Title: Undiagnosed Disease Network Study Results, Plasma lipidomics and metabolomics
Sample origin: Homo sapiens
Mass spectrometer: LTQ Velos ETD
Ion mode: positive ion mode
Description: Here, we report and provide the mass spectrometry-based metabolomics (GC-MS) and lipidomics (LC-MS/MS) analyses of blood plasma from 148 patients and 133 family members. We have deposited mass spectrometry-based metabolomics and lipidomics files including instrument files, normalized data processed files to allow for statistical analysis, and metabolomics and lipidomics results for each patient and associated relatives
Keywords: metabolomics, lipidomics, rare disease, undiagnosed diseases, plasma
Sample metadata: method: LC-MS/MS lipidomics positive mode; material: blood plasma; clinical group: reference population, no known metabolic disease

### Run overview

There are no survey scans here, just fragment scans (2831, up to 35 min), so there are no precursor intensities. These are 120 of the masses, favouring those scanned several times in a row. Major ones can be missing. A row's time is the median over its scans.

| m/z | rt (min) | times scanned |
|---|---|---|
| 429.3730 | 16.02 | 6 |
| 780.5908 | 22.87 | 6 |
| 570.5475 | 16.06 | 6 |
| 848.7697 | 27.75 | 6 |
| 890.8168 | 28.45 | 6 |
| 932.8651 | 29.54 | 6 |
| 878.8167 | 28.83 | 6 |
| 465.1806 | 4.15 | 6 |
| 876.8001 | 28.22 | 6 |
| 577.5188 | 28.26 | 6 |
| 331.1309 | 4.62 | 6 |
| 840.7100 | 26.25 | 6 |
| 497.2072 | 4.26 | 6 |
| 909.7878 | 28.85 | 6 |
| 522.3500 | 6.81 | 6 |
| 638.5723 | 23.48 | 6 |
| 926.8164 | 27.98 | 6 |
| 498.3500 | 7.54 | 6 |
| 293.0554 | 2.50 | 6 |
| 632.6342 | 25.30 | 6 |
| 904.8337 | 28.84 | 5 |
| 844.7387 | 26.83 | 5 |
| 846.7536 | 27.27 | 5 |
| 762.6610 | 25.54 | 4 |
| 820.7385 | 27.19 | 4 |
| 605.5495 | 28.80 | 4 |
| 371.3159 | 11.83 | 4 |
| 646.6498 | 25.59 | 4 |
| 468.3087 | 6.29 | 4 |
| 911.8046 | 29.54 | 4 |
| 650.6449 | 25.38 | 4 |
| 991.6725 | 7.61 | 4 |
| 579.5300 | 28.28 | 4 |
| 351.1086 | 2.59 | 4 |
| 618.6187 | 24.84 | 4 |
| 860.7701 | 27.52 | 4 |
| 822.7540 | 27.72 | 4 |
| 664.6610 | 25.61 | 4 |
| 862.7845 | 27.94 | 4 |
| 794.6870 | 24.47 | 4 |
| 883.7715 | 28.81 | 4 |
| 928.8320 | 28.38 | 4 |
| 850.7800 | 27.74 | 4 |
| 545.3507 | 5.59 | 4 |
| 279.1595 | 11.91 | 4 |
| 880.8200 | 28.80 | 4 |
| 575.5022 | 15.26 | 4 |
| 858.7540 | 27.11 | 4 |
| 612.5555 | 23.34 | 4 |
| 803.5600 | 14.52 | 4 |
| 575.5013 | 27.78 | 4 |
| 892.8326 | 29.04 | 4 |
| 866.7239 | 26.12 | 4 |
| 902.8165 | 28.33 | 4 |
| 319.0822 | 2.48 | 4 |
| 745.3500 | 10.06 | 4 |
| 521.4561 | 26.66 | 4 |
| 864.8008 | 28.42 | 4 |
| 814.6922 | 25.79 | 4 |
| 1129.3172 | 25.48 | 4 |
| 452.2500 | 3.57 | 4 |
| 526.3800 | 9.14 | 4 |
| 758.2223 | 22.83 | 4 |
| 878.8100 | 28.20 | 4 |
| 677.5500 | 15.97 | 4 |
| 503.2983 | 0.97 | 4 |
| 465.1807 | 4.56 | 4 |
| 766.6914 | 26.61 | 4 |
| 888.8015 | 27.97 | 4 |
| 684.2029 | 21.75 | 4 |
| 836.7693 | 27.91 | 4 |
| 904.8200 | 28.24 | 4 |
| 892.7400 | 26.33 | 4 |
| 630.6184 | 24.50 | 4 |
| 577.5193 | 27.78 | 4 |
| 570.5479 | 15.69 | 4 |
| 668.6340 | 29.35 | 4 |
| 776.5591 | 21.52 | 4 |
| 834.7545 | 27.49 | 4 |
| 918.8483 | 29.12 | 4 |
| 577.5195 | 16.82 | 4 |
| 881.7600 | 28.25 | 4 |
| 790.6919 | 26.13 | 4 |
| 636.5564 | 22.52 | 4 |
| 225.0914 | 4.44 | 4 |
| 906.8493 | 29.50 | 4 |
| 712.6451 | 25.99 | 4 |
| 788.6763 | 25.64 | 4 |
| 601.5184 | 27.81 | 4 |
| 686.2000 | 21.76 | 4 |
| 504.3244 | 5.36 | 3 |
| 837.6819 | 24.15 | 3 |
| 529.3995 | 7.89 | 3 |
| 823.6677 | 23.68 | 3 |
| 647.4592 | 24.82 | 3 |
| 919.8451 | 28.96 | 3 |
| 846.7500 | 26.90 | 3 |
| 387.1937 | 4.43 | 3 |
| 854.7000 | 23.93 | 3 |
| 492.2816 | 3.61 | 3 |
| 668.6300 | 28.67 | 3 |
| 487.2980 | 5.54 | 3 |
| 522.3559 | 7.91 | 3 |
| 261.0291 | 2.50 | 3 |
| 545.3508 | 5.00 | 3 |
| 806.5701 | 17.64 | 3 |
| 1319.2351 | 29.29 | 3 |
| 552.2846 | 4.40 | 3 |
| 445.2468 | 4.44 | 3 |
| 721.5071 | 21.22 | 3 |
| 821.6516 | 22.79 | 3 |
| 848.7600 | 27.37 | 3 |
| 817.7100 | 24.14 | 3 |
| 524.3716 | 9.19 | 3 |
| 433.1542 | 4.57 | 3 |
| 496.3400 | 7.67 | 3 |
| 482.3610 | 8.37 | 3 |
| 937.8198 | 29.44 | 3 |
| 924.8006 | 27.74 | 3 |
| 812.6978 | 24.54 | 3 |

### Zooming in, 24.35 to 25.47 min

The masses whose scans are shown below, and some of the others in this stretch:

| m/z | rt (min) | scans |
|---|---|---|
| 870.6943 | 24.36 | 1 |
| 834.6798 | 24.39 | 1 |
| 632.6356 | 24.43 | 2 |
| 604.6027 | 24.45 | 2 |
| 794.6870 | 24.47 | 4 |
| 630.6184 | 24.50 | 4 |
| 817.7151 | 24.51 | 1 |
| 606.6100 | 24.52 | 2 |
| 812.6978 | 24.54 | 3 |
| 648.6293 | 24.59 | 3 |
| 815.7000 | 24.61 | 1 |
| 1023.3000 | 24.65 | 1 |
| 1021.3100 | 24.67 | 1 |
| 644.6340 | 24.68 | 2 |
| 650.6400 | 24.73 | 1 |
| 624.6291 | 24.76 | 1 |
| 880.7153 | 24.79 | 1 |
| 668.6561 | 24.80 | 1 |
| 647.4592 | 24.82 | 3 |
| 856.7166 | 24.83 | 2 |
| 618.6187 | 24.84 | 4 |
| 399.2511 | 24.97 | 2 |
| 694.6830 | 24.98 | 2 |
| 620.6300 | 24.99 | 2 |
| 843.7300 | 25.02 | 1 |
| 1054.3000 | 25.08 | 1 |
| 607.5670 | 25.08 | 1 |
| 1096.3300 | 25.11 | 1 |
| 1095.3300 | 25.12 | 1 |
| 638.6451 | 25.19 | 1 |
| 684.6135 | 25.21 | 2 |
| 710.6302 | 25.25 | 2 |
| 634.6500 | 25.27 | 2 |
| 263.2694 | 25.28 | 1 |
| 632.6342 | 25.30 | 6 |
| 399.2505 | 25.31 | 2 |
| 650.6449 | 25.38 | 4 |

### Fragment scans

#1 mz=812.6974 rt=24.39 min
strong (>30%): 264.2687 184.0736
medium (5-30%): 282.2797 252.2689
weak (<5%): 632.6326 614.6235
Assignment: HexCer 18:1;O2/24:0, C48H93NO8, [M+H]+; hexosylceramide by its class-specific fragments. Double-bond positions are not determined.
Fragment ions: 632.6326: C42H82NO2+; 282.2797: C18H36NO+; 264.2687: C18H34N+; 252.2689: C17H34N+

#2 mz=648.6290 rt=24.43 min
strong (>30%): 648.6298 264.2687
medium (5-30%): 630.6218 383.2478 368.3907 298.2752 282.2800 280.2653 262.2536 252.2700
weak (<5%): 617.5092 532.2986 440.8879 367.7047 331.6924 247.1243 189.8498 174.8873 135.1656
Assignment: The fragments point to ceramide: Cer 18:1;O2/24:1, C42H81NO3, [M+H]+.
Fragment ions: 648.6298: precursor; 630.6218: C42H80NO2+ (H2O lost); 368.3907: C24H50NO+; 298.2752: C18H36NO2+; 282.2800: C18H36NO+; 280.2653: C18H34NO+; 264.2687: C18H34N+; 262.2536: C18H32N+; 252.2700: C17H34N+

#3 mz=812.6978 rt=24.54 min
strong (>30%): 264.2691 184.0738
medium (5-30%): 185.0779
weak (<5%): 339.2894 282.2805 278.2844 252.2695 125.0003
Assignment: Level 3: HexCer 18:1;O2/24:0 | C48H93NO8 | [M+H]+. Double-bond positions are not determined.
Fragment ions: 339.2894: C21H39O3+; 264.2691: C18H34N+

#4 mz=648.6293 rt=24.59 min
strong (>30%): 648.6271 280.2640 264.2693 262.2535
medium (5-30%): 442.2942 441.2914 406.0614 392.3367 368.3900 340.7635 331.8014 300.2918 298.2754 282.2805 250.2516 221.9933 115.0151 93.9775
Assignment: Lipid: Cer 42:2;O2 (C42H81NO3, [M+H]+).
Fragment ions: 648.6271: precursor; 368.3900: C24H50NO+; 298.2754: C18H36NO2+; 282.2805: C18H36NO+; 280.2640: C18H34NO+; 264.2693: C18H34N+; 262.2535: C18H32N+

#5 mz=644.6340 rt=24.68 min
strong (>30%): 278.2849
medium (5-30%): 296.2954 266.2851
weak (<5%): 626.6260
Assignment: The ion is C43H82NO2+. (p = 1.00).
Fragment ions: 296.2954: C19H38NO+; 278.2849: C19H36N+; 266.2851: C18H36N+

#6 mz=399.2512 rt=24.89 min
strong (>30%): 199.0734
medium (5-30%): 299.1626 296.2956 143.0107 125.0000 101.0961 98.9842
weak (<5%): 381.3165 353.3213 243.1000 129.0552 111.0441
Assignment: [M+H]+ of C18H39O7P. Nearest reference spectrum Tri(butoxyethyl)phosphate, CCCCOCCOP(=O)(OCCOCCCC)OCCOCCCC; the fit is partial, so an isomer is as likely.
Fragment ions: 299.1626: C12H28O6P+; 243.1000: C8H20O6P+; 199.0734: C6H16O5P+; 143.0107: C2H8O5P+; 125.0000: C2H6O4P+; 101.0961: C6H13O+; 98.9842: H4O4P+

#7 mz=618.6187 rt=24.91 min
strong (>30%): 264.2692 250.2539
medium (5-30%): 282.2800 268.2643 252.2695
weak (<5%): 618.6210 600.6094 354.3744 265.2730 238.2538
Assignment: ceramide; Cer 41:1;O2; C41H81NO3; [M+H-H2O]+. Only the total of carbons and double bonds is known.
Fragment ions: 618.6210: precursor; 282.2800: C18H36NO+; 268.2643: C17H34NO+; 264.2692: C18H34N+; 252.2695: C17H34N+; 250.2539: C17H32N+

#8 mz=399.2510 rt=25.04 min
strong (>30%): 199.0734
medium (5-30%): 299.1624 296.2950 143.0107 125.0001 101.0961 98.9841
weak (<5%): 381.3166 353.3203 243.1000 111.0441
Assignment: C18H39O7P, [M+H]+: Tri(butoxyethyl)phosphate or an isomer (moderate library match). C(CC)COCCOP(=O)(OCCOCCCC)OCCOCCCC.
Fragment ions: 299.1624: C12H28O6P+; 243.1000: C8H20O6P+; 199.0734: C6H16O5P+; 143.0107: C2H8O5P+; 125.0001: C2H6O4P+; 101.0961: C6H13O+; 98.9841: H4O4P+

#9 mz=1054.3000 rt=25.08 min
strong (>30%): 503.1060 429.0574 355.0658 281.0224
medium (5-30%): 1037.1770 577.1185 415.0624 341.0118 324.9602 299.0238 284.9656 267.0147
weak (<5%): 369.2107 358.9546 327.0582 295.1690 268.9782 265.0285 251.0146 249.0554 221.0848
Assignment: Reads as siloxane background ion. A better scan would help confirm this. (p = 0.93)

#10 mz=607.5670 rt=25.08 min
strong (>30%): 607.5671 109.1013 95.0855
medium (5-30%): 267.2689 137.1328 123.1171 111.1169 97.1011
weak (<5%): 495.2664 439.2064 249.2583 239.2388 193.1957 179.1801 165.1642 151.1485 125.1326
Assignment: The ion is C39H75O4+. (p = 1.00). Class: Glycerolipids.
Fragment ions: 607.5671: precursor; 267.2689: C18H35O+; 249.2583: C18H33+; 165.1642: C12H21+; 151.1485: C11H19+; 137.1328: C10H17+; 125.1326: C9H17+; 123.1171: C9H15+; 111.1169: C8H15+; 109.1013: C8H13+; 97.1011: C7H13+; 95.0855: C7H11+

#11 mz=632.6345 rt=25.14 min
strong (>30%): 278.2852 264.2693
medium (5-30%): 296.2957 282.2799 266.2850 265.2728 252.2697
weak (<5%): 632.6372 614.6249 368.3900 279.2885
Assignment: The ion is C42H82NO2+. (p = 1.00).
Fragment ions: 632.6372: precursor; 296.2957: C19H38NO+; 282.2799: C18H36NO+; 278.2852: C19H36N+; 266.2850: C18H36N+; 264.2693: C18H34N+; 252.2697: C17H34N+

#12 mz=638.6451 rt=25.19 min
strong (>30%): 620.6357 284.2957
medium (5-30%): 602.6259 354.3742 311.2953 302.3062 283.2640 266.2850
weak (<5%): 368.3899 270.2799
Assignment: Probably Cer 41:0;O2, C41H83NO3, as [M+H]+. (p = 0.81).
Fragment ions: 620.6357: C41H82NO2+ (H2O lost); 602.6259: C41H80NO+ (2 H2O lost); 354.3742: C23H48NO+; 311.2953: C20H39O2+; 302.3062: C18H40NO2+; 284.2957: C18H38NO+; 283.2640: C18H35O2+; 266.2850: C18H36N+

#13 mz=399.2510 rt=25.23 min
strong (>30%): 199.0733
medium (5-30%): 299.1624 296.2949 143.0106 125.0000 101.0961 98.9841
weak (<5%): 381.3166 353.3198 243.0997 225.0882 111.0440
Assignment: [M+H]+ of C18H39O7P. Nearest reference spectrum Tri(butoxyethyl)phosphate, CCCCOCCOP(=O)(OCCOCCCC)OCCOCCCC; the fit is partial, so an isomer is as likely.
Fragment ions: 299.1624: C12H28O6P+; 243.0997: C8H20O6P+; 225.0882: C8H18O5P+; 199.0733: C6H16O5P+; 143.0106: C2H8O5P+; 125.0000: C2H6O4P+; 101.0961: C6H13O+; 98.9841: H4O4P+

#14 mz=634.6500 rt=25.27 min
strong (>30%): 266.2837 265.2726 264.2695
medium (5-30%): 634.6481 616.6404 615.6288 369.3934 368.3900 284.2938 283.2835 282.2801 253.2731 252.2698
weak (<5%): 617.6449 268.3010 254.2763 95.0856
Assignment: Best ion formula, uncertain: C42H84NO2+. (p = 0.59).
Chance of each structure for C42H83NO2 [M+H]+: 0.12 N-[(E,2S,3R)-3-hydroxyoctadec-4-en-2-yl]tetracosanamide, CCCCCCCCCCCCCC=CC(O)C(C)NC(=O)CCCCCCCCCCCCCCCCCCCCCCC; 0.05 CCCCCCCCCCCCCC=CC(O)CCNC(=O)CCCCCCCCCCCCCCCCCCCCCCC (in silico); 0.03 CCCCCCCCCCCCCC=CCC(CO)NC(=O)CCCCCCCCCCCCCCCCCCCCCCC (in silico); 0.80 none of these
Fragment ions: 634.6481: precursor; 616.6404: C42H82NO+ (H2O lost); 368.3900: C24H50NO+; 284.2938: C18H38NO+; 282.2801: C18H36NO+; 266.2837: C18H36N+; 264.2695: C18H34N+; 252.2698: C17H34N+

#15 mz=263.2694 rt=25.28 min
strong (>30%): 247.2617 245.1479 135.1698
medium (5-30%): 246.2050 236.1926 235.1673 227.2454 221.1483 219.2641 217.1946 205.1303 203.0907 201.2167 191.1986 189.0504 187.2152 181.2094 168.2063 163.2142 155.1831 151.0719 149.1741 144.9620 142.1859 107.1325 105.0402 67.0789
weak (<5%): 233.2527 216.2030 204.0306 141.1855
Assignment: Best ion formula, uncertain: C14H35N2O2+. A better scan would help confirm this. Some main peaks are unassigned, so the spectrum may be mixed.

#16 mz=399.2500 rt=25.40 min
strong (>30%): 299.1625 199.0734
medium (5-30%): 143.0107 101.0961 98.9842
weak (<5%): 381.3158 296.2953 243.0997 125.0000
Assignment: Putatively Tri(butoxyethyl)phosphate (C18H39O7P, [M+H]+): CCCCOCCOP(=O)(OCCOCCCC)OCCOCCCC No standard was run, so an isomer is possible.
Fragment ions: 299.1625: C12H28O6P+ from *OP(=O)(OCCOCCCC)OCCOCCCC; 243.0997: C8H20O6P+; 199.0734: C6H16O5P+; 143.0107: C2H8O5P+; 125.0000: C2H6O4P+; 101.0961: C6H13O+ from *CCOCCCC; 98.9842: H4O4P+

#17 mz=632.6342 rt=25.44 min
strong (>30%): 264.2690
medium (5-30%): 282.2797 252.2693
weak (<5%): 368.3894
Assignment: Level 3: Cer 18:1;O2/24:0 | C42H83NO3 | [M+H-H2O]+.
Fragment ions: 282.2797: C18H36NO+; 264.2690: C18H34N+; 252.2693: C17H34N+

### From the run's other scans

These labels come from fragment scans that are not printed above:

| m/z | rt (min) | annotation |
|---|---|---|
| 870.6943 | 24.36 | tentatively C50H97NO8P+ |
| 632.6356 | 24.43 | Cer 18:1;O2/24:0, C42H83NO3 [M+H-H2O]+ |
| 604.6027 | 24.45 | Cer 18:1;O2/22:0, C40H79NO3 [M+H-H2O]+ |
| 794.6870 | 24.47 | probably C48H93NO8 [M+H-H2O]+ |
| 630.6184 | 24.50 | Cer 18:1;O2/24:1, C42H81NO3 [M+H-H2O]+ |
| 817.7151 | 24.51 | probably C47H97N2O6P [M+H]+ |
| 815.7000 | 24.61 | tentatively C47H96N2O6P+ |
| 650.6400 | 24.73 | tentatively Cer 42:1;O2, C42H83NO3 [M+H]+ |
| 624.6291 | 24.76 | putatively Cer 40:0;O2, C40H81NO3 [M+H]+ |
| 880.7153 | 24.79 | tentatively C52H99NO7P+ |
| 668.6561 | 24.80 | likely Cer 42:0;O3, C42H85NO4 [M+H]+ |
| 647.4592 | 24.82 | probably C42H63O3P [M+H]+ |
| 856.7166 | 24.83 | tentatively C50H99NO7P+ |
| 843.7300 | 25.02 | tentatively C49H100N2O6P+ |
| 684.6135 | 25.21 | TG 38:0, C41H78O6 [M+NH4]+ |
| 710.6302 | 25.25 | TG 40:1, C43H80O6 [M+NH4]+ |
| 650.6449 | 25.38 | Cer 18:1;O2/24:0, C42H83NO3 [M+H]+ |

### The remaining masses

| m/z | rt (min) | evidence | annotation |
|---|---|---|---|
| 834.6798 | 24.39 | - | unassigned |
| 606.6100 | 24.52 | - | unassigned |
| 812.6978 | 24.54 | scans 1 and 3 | HexCer 18:1;O2/24:0, C48H93NO8 [M+H]+ |
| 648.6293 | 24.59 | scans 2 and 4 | Cer 18:1;O2/24:1, C42H81NO3 [M+H]+ |
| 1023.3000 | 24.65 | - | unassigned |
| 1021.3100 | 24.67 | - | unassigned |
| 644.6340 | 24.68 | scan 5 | C43H82NO2+ |
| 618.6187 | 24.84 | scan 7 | Cer 41:1;O2, C41H81NO3 [M+H-H2O]+ |
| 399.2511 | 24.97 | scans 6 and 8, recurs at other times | tentatively Tri(butoxyethyl)phosphate or an isomer, C18H39O7P [M+H]+, usually a lab contaminant (perhaps background, or a peak's tail) |
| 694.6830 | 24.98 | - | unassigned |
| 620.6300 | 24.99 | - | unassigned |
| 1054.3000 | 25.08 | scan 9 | probably a siloxane background ion |
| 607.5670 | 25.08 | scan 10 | C39H75O4+ |
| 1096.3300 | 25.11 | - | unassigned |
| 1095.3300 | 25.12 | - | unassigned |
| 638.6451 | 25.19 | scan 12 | likely Cer 41:0;O2, C41H83NO3 [M+H]+ |
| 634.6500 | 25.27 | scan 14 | tentatively C42H84NO2+ |
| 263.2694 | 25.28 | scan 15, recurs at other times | tentatively C14H35N2O2+ (the spectrum may be mixed) (perhaps background, or a peak's tail) |
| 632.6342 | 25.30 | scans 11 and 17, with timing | probably [M+H-H2O]+ of the molecule that gives 650.6449 (Cer 18:1;O2/24:0) |
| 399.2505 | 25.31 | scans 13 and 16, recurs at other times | putatively Tri(butoxyethyl)phosphate, C18H39O7P [M+H]+, usually a lab contaminant (perhaps background, or a peak's tail) |

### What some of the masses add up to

- At 25.38 min, 2 masses probably come from one molecule, Cer 18:1;O2/24:0 (C42H83NO3): 650.6449 [M+H]+ and 632.6342 [M+H-H2O]+.